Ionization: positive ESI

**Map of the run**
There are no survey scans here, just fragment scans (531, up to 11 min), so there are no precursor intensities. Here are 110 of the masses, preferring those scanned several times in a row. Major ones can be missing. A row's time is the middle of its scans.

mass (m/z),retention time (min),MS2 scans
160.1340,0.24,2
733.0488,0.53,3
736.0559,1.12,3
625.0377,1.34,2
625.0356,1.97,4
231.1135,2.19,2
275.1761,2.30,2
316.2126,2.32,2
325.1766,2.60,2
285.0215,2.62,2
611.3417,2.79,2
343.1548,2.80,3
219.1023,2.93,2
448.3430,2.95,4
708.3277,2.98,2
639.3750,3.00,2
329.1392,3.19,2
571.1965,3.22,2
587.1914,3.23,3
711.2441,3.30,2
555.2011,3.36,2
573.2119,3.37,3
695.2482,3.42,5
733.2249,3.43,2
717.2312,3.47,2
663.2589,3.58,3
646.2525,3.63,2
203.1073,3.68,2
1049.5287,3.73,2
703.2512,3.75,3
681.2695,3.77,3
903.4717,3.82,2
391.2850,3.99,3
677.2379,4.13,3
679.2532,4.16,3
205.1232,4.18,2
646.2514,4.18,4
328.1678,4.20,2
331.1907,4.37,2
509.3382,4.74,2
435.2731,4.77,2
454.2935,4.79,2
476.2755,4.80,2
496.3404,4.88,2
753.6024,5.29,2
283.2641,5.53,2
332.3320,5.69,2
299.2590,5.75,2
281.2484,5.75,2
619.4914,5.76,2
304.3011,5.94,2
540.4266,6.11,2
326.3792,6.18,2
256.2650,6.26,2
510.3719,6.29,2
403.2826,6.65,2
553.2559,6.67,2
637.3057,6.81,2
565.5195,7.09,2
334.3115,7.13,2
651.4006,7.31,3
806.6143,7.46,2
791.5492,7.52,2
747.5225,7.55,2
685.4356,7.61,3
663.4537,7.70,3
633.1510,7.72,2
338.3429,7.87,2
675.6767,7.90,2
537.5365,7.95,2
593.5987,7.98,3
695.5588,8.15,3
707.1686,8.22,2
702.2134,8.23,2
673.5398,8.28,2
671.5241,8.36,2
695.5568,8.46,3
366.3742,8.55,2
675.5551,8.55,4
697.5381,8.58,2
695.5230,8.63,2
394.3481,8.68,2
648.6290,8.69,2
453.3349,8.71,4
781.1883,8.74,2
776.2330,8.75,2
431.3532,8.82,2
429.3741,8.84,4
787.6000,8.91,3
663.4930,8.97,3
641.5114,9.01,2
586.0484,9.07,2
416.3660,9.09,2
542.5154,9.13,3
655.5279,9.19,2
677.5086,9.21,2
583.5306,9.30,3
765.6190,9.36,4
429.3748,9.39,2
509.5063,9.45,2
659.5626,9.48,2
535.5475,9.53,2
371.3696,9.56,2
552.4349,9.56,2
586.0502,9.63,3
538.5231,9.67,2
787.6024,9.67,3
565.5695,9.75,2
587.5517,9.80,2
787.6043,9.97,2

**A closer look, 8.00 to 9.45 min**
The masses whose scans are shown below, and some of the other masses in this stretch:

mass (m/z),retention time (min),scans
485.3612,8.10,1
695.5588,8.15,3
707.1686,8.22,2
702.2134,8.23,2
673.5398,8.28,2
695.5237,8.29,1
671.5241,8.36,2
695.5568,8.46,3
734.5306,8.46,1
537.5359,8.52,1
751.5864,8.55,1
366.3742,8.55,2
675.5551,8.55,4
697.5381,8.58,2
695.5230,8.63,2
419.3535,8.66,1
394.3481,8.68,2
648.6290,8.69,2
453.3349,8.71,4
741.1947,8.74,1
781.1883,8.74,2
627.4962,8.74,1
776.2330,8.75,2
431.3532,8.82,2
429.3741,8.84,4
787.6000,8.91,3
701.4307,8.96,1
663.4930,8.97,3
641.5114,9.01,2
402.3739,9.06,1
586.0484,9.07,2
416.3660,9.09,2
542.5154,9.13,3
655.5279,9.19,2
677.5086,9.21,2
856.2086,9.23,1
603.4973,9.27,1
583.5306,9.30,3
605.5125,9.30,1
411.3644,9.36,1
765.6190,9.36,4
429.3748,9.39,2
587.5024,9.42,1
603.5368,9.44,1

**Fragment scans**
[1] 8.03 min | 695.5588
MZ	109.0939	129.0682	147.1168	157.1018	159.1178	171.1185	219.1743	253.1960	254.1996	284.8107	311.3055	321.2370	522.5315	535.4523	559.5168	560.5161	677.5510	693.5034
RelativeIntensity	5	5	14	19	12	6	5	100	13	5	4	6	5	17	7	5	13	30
Ion C40H75N2O7+; neutral C40H74N2O7, RDBE 5; structure open.
Peaks: 147.1168 C11H15+; 157.1018 C12H13+; 159.1178 C12H15+; 171.1185 C13H15+; 219.1743 C15H23O+; 253.1960 C19H25+; 677.5510 C40H73N2O6+ (H2O lost)

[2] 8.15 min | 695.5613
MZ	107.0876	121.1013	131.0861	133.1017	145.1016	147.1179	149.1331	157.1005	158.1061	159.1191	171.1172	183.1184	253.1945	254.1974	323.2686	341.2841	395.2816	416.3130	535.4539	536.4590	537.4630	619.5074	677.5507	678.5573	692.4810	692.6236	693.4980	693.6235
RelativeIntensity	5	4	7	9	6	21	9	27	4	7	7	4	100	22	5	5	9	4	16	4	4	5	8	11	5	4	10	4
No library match. No formula scored well. Small ions: 171.1172 C13H15+, 149.1331 C11H17+, 147.1179 C11H15+, 145.1016 C11H13+, 133.1017 C10H13+, 131.0861 C10H11+.

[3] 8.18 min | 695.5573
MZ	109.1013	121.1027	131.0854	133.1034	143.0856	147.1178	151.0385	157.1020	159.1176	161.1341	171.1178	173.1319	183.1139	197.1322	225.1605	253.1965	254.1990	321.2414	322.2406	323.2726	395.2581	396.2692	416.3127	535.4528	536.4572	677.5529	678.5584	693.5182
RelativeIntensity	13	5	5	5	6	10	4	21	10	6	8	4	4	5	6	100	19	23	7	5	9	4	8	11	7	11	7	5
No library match. Formula candidates: C40H75N2O7+, score 0.32. Small ions: 171.1178 C13H15+, 161.1341 C12H17+, 159.1176 C12H15+, 157.1020 C12H13+, 147.1178 C11H15+, 143.0856 C11H11+, 121.1027 C9H13+, 109.1013 C8H13+.

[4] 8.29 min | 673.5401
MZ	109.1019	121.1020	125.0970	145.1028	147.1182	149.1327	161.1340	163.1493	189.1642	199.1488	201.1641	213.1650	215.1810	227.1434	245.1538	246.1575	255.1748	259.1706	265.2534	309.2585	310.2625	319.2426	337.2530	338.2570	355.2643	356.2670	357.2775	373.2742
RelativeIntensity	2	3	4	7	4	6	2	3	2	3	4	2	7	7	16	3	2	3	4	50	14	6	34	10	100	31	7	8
C42H73O6+; most likely C42H72O6 as [M+H]+. No structure assigned. (p = 0.96). Likely class: Steroids and steroid derivatives.
Chance of each structure for C42H72O6 [M+H]+: CCCCCCC(O)CCCCCCCCCCC(=O)OC1CCC2(C)C(CCC3C2CC(=O)C2(C)C(C(C)CCC(=O)O)CCC32)C1 (in silico) (9%); CCCCCCCCC=CCCCCCCCC(=O)OC1CCC2(C)C(C1)CC(O)C1C2CC(O)C2(C)C(C(C)CCC(=O)O)CCC12 (7%); none of these (84%)
Peaks: 145.1028 C11H13+; 149.1327 C11H17+; 215.1810 C16H23+; 227.1434 C16H19O+; 245.1538 C16H21O2+; 309.2585 C23H33+; 319.2426 C24H31+; 337.2530 C24H33O+; 355.2643 C24H35O2+; 373.2742 C24H37O3+

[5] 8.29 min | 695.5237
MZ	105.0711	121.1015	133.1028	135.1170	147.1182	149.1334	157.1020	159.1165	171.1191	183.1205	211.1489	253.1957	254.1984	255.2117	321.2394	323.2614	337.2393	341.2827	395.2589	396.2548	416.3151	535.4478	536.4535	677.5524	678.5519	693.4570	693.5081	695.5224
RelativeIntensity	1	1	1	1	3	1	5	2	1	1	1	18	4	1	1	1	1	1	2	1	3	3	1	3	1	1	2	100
Appears at about the same time as scan 4, and together they fit one molecule, C42H72O6, as [M+H]+ there and [M+Na]+ here. The ion is then C42H72NaO6+.
Peaks: 105.0711 C8H9+; 121.1015 C9H13+; 133.1028 C10H13+; 135.1170 C10H15+; 147.1182 C11H15+; 149.1334 C11H17+; 157.1020 C12H13+; 253.1957 C19H25+; 255.2117 C19H27+; 323.2614 C20H35O3+; 337.2393 C20H33O4+; 341.2827 C22H38NaO+; 395.2589 C24H36NaO3+; 695.5224 C42H72NaO6+ precursor

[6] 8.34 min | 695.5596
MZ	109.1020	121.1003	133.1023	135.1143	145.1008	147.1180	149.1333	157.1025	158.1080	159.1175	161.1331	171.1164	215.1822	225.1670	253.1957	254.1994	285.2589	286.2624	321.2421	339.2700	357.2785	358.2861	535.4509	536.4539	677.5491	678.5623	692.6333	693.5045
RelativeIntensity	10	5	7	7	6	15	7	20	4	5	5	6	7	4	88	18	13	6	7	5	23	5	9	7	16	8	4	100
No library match. No formula scored well. Mass differences fit H2O to 677.5491. Small ions: 161.1331 C12H17+, 157.1025 C12H13+, 149.1333 C11H17+, 147.1180 C11H15+, 133.1023 C10H13+, 109.1020 C8H13+.

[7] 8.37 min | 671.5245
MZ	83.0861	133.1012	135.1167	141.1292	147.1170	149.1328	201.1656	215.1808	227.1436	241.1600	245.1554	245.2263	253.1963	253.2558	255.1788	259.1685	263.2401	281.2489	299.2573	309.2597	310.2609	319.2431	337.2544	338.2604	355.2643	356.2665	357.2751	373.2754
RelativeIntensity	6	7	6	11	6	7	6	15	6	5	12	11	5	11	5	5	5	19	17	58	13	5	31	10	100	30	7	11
C42H71O6+; most likely C42H70O6 as [M+H]+. No structure assigned. (p = 0.93). Likely class: Steroids and steroid derivatives.
Peaks: 83.0861 C6H11+; 133.1012 C10H13+; 135.1167 C10H15+; 147.1170 C11H15+; 149.1328 C11H17+; 201.1656 C15H21+; 215.1808 C16H23+; 227.1436 C16H19O+; 241.1600 C17H21O+; 245.1554 C16H21O2+; 253.1963 C19H25+; 281.2489 C18H33O2+; 309.2597 C23H33+; 319.2431 C24H31+; 337.2544 C24H33O+; 355.2643 C24H35O2+; 373.2754 C24H37O3+

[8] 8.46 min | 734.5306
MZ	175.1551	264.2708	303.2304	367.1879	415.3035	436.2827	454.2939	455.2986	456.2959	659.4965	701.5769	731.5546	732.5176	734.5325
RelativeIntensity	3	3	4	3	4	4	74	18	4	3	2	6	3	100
[M+Na]+ of C44H73NO6; a weak lead is CCCCCC=CCC=CCCCCCCCC(=O)OC1CCC2(C)C(CCC3C2CC(O)C2(C)C(C(C)CCC(=O)NCC(=O)O)CCC32)C1 or something close to it. (p = 0.68). Likely class: Steroids and steroid derivatives.
Peaks: 303.2304 C18H32NaO2+; 367.1879 C21H28NaO4+; 415.3035 C21H44NaO6+; 436.2827 C26H39NNaO3+; 454.2939 C26H41NNaO4+; 734.5325 C44H73NNaO6+ precursor

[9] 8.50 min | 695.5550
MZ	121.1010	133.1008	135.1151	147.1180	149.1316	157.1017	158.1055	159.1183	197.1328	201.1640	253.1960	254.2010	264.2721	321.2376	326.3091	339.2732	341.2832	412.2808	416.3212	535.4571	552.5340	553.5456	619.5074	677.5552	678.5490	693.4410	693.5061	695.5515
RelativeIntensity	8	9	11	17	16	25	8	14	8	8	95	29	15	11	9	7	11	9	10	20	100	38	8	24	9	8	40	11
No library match. No formula scored well. Small ions: 159.1183 C12H15+, 157.1017 C12H13+, 147.1180 C11H15+, 121.1010 C9H13+.

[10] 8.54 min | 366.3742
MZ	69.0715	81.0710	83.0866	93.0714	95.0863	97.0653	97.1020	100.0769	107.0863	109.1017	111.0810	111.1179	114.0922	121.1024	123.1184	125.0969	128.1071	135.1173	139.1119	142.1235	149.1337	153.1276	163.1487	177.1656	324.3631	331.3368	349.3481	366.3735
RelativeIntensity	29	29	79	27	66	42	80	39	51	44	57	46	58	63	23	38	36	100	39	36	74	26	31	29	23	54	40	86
Tentatively the lipid FA 24:1 amide (C24H47NO, [M+H]+). (p = 0.54).
Peaks: 81.0710 C6H9+; 83.0866 C6H11+; 93.0714 C7H9+; 95.0863 C7H11+; 97.0653 C6H9O+; 97.1020 C7H13+; 100.0769 C5H10NO+; 107.0863 C8H11+; 109.1017 C8H13+; 111.0810 C7H11O+; 111.1179 C8H15+; 114.0922 C6H12NO+; 121.1024 C9H13+; 123.1184 C9H15+; 125.0969 C8H13O+; 128.1071 C7H14NO+; 135.1173 C10H15+; 139.1119 C9H15O+; 142.1235 C8H16NO+; 149.1337 C11H17+; 153.1276 C10H17O+; 163.1487 C12H19+; 177.1656 C13H21+; 324.3631 C22H46N+ (C2H2O lost); 331.3368 C24H43+ (H2O + NH3 lost); 349.3481 C24H45O+ (NH3 lost); 366.3735 C24H48NO+ precursor

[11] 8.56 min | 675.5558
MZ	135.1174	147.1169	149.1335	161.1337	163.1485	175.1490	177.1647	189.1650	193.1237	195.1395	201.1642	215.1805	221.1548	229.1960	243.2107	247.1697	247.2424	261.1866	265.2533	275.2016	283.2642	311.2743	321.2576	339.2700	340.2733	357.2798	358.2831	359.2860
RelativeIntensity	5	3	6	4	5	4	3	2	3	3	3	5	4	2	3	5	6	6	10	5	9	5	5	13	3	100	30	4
Composition C42H75O6+; not identified further. (p = 0.90). Likely class: Steroids and steroid derivatives.
Peaks: 135.1174 C10H15+; 149.1335 C11H17+; 163.1485 C12H19+; 175.1490 C13H19+; 215.1805 C16H23+; 221.1548 C14H21O2+; 247.1697 C16H23O2+; 247.2424 C18H31+; 261.1866 C17H25O2+; 265.2533 C18H33O+; 275.2016 C18H27O2+; 283.2642 C18H35O2+; 311.2743 C23H35+; 321.2576 C24H33+; 339.2700 C24H35O+; 357.2798 C24H37O2+

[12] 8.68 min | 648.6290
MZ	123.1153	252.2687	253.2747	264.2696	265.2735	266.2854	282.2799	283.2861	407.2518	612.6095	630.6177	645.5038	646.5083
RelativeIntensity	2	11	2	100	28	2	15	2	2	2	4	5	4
The fragments point to ceramide: Cer 18:1;O2/24:1, C42H81NO3, [M+H]+.
Peaks: 252.2687 C17H34N+; 264.2696 C18H34N+; 282.2799 C18H36NO+

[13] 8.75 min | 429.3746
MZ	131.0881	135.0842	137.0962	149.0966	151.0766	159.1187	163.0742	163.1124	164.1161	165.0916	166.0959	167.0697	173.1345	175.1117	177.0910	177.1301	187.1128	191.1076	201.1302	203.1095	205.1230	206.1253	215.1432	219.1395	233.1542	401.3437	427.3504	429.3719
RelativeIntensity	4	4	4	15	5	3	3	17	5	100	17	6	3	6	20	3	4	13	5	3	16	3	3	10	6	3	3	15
Composition C29H49O2+; not identified further. (p = 0.99). Likely class: Prenol lipids.
Chance of each structure: Cc1c(C)c2c(c(C)c1O)C=CC(C)(CCCC(C)CCCC(C)CCCC(C)C)O2 as [M+H]+ (12%); Tocopherylquinone, CC1=C(C)C(=O)C(CCC(C)(O)CCCC(C)CCCC(C)CCCC(C)C)=C(C)C1=O as [M+H-H2O]+ (9%); Cc1c(C)c2c(c(C)c1O)CCC(C)(CCCC(C)CCCC(C)CCCC(C)(C)O)O2 as [M+H-H2O]+ (4%); 13-hydroxy-alpha-tocopherol, Cc1c(C)c2c(c(C)c1O)CCC(C)(CCCC(C)CCCC(C)CCCC(C)CO)O2 as [M+H-H2O]+ (3%); none of these (72%)
Peaks: 149.0966 C10H13O+; 151.0766 C9H11O2+; 163.1124 C11H15O+; 165.0916 C10H13O2+; 177.0910 C11H13O2+; 191.1076 C12H15O2+; 205.1230 C13H17O2+; 219.1395 C14H19O2+; 233.1542 C15H21O2+ (C14H28 lost); 429.3719 C29H49O2+ precursor

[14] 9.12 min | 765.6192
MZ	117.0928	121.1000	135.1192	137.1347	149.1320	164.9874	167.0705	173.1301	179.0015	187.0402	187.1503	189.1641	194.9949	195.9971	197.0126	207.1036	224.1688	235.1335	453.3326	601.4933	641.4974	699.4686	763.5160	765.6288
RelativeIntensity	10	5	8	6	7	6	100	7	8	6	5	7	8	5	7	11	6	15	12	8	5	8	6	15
Tentative composition C53H81O3+. (p = 0.56). Likely class: Prenol lipids.
Chance of each structure for C53H80O3 [M+H]+: 2-nonaprenyl-3-methyl-6-methoxy-1,4-benzoquinone, COC1=CC(=O)C(C)=C(CC=C(C)CCC=C(C)CCC=C(C)CCC=C(C)CCC=C(C)CCC=C(C)CCC=C(C)CCC=C(C)CCC=C(C)C)C1=O (15%); COC1=CC(=O)C(CC=C(C)CCC=C(C)CCC=C(C)CCC=C(C)CCC=C(C)CCC=C(C)CCC=C(C)CCC=C(C)CCC=C(C)C)=C(C)C1=O (6%); none of these (79%)
Peaks: 167.0705 C9H11O3+; 187.0402 C11H7O3+; 189.1641 C14H21+; 207.1036 C12H15O3+; 235.1335 C14H19O3+; 641.4974 C44H65O3+ (C9H16 lost); 765.6288 C53H81O3+ precursor

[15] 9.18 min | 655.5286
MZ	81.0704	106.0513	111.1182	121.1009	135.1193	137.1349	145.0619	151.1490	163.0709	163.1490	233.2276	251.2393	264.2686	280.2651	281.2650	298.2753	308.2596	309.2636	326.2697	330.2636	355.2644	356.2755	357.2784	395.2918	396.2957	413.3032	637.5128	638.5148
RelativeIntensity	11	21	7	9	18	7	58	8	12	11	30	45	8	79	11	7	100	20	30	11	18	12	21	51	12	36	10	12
C37H71N2O7+; most likely C37H70N2O7 as [M+H]+. No structure assigned. (p = 0.95).
Peaks: 81.0704 C6H9+; 106.0513 C3H8NO3+; 111.1182 C8H15+; 121.1009 C9H13+; 145.0619 C5H9N2O3+; 151.1490 C11H19+; 163.1490 C12H19+; 233.2276 C17H29+; 251.2393 C17H31O+; 264.2686 C18H34N+; 280.2651 C18H34NO+; 298.2753 C18H36NO2+; 308.2596 C19H34NO2+; 326.2697 C19H36NO3+; 355.2644 C24H35O2+; 357.2784 C19H37N2O4+; 395.2918 C22H39N2O4+; 413.3032 C22H41N2O5+

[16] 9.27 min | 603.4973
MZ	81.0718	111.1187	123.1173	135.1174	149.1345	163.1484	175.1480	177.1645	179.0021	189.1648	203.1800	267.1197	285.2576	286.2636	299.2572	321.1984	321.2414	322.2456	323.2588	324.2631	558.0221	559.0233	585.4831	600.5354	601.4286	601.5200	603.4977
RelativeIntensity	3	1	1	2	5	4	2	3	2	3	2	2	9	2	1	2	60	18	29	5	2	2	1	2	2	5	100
Tentative composition C36H68NaO5+. (p = 0.80).
Chance of each structure for C36H68O5 [M+Na]+: [(Z,12R)-12-hydroxyoctadec-9-enoyl] 12-hydroxyoctadecanoate, CCCCCCC(O)CC=CCCCCCCCC(=O)OC(=O)CCCCCCCCCCC(O)CCCCCC (17%); 12-(12-hydroxyoctadecanoyloxy)octadec-9-enoic acid, CCCCCCC(O)CCCCCCCCCCC(=O)OC(CC=CCCCCCCCC(=O)O)CCCCCC (9%); none of these (74%)
Peaks: 163.1484 C12H19+; 177.1645 C13H21+; 189.1648 C14H21+; 321.2414 C18H34NaO3+; 603.4977 C36H68NaO5+ precursor

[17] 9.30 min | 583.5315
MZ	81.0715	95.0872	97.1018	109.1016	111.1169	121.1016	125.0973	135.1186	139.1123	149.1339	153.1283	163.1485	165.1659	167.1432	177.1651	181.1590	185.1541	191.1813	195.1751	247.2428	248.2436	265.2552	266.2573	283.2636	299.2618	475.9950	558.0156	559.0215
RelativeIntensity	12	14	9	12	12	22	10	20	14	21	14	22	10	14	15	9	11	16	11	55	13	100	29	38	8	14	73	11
C36H71O5+; most likely C36H70O5 as [M+H]+. No structure assigned. (p = 0.89).
Chance of each structure for C36H70O5 [M+H]+: 12-(12-hydroxyoctadecanoyloxy)octadecanoic acid, CCCCCCC(O)CCCCCCCCCCC(=O)OC(CCCCCC)CCCCCCCCCCC(=O)O (16%); 12-(7-hydroxyoctadecanoyloxy)octadecanoic acid, CCCCCCCCCCCC(O)CCCCCC(=O)OC(CCCCCC)CCCCCCCCCCC(=O)O (5%); 8-hydroxyoctadecanoyl 8-hydroxyoctadecanoate, CCCCCCCCCCC(O)CCCCCCC(=O)OC(=O)CCCCCCC(O)CCCCCCCCCC (3%); none of these (76%)
Peaks: 97.1018 C7H13+; 109.1016 C8H13+; 111.1169 C8H15+; 121.1016 C9H13+; 125.0973 C8H13O+; 139.1123 C9H15O+; 149.1339 C11H17+; 153.1283 C10H17O+; 163.1485 C12H19+; 167.1432 C11H19O+; 177.1651 C13H21+; 181.1590 C12H21O+; 185.1541 C11H21O2+; 191.1813 C14H23+; 195.1751 C13H23O+; 247.2428 C18H31+; 265.2552 C18H33O+; 283.2636 C18H35O2+

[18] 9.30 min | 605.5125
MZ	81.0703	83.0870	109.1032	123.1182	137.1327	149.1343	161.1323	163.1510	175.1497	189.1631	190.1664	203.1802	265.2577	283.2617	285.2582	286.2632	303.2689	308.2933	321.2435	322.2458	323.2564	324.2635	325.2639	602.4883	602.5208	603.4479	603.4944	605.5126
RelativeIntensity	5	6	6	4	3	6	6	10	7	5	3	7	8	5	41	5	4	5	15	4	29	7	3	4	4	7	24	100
Appears at about the same time as scan 17, and the two masses fit one molecule, C36H70O5, as [M+H]+ there and [M+Na]+ here. [M+Na]+ of C36H70O5; a weak lead is 12-(12-hydroxyoctadecanoyloxy)octadecanoic acid, CCCCCCC(O)CCCCCCCCCCC(=O)OC(CCCCCC)CCCCCCCCCCC(=O)O or something close to it. (p = 0.51). Likely class: Fatty Acyls. Another ion of the same compound would help confirm this.
Peaks: 81.0703 C6H9+; 83.0870 C6H11+; 123.1182 C9H15+; 137.1327 C10H17+; 149.1343 C11H17+; 175.1497 C13H19+; 203.1802 C15H23+; 323.2564 C18H36NaO3+; 605.5126 C36H70NaO5+ precursor

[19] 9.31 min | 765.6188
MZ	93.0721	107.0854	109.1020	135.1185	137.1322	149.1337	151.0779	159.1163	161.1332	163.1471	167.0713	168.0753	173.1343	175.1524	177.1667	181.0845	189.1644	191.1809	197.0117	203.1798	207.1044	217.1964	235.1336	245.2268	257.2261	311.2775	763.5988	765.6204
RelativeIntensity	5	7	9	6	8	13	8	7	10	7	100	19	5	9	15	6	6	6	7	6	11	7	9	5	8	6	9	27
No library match. No formula scored well. Small ions: 161.1332 C12H17+, 149.1337 C11H17+, 109.1020 C8H13+, 107.0854 C8H11+.

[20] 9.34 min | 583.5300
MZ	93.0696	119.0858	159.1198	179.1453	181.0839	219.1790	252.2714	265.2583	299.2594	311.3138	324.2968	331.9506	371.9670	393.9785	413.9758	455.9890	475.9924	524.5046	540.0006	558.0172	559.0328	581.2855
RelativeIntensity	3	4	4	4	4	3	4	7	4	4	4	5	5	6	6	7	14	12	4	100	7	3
Appears at about the same time as scan 18, and the two masses fit one molecule, C36H70O5, as [M+Na]+ there and [M+H]+ here. That would make the ion C36H71O5+.

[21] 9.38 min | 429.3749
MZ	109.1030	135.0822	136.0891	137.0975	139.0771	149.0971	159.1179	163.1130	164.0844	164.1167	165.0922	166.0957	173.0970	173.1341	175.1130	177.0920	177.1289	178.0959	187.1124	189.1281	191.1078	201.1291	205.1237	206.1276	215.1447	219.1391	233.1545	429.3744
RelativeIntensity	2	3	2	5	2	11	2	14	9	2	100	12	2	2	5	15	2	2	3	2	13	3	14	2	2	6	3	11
C29H49O2+; most likely C29H48O2 as [M+H]+. No structure assigned. (p = 0.74). Likely class: Prenol lipids.
Peaks: 137.0975 C9H13O+; 149.0971 C10H13O+; 163.1130 C11H15O+; 165.0922 C10H13O2+; 175.1130 C12H15O+; 177.0920 C11H13O2+; 191.1078 C12H15O2+; 205.1237 C13H17O2+; 219.1391 C14H19O2+; 429.3744 C29H49O2+ precursor

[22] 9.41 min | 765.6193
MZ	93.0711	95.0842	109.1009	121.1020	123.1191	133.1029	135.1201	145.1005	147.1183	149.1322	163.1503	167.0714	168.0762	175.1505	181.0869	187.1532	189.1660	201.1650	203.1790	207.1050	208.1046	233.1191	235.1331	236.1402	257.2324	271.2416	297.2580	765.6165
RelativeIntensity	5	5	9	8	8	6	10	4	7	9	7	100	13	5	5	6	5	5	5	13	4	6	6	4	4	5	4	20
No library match. No formula scored well. Small ions: 147.1183 C11H15+, 121.1020 C9H13+, 109.1009 C8H13+.

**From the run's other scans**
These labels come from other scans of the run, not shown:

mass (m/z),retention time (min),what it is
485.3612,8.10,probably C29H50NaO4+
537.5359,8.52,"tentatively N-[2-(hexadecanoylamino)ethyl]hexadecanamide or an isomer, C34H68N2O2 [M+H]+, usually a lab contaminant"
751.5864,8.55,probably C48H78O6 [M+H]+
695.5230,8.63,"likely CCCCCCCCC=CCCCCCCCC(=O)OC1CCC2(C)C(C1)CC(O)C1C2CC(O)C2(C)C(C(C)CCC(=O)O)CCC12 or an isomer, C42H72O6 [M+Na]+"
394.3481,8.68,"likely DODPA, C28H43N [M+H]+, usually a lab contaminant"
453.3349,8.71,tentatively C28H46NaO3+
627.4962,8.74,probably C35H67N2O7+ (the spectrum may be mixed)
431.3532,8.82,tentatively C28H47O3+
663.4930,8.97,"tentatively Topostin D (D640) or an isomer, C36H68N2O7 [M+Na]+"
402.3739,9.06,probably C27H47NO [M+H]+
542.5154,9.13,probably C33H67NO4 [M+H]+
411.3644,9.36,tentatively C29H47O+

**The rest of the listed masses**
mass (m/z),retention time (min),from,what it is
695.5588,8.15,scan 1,C40H75N2O7+
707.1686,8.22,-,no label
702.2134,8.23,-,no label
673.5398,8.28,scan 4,probably C42H72O6 [M+H]+
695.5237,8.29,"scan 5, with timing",probably [M+Na]+ of the molecule that gives 673.5398 (C42H72O6)
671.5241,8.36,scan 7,probably C42H70O6 [M+H]+
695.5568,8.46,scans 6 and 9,no label
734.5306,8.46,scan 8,"tentatively CCCCCC=CCC=CCCCCCCCC(=O)OC1CCC2(C)C(CCC3C2CC(O)C2(C)C(C(C)CCC(=O)NCC(=O)O)CCC32)C1 or an isomer, C44H73NO6 [M+Na]+"
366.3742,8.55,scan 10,"tentatively FA 24:1 amide, C24H47NO [M+H]+, usually a lab contaminant"
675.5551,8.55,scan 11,C42H75O6+
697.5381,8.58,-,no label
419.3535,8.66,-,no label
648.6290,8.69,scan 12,"Cer 18:1;O2/24:1, C42H81NO3 [M+H]+"
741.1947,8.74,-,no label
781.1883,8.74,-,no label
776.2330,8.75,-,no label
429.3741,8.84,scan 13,C29H49O2+
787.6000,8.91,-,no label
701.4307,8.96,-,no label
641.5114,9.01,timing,probably [M+H]+ of the molecule that gives 663.4930 (tentatively Topostin D (D640) or an isomer)
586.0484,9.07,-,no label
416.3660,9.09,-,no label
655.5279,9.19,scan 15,probably C37H70N2O7 [M+H]+
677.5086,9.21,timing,probably [M+Na]+ of the molecule that gives 655.5279 (C37H70N2O7)
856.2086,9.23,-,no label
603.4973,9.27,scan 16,tentatively C36H68NaO5+
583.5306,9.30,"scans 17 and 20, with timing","probably [M+H]+ of the molecule that gives 605.5125 (C36H70O5), usually a lab contaminant"
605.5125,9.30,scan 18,"tentatively 12-(12-hydroxyoctadecanoyloxy)octadecanoic acid or an isomer, C36H70O5 [M+Na]+, usually a lab contaminant"
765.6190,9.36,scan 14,tentatively C53H81O3+
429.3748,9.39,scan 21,probably C29H48O2 [M+H]+
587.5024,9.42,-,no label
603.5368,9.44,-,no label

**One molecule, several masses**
- At 8.28 min, 2 masses probably come from one molecule, C42H72O6: 673.5398 [M+H]+ and 695.5237 [M+Na]+.
- At 8.97 min, 2 masses probably come from one molecule, tentatively Topostin D (D640) or an isomer (C36H68N2O7): 663.4930 [M+Na]+ and 641.5114 [M+H]+.
- At 9.19 min, 2 masses probably come from one molecule, C37H70N2O7: 655.5279 [M+H]+ and 677.5086 [M+Na]+.
- At 9.30 min, 2 masses probably come from one molecule, tentatively 12-(12-hydroxyoctadecanoyloxy)octadecanoic acid or an isomer (C36H70O5), usually a lab contaminant: 605.5125 [M+Na]+ and 583.5306 [M+H]+.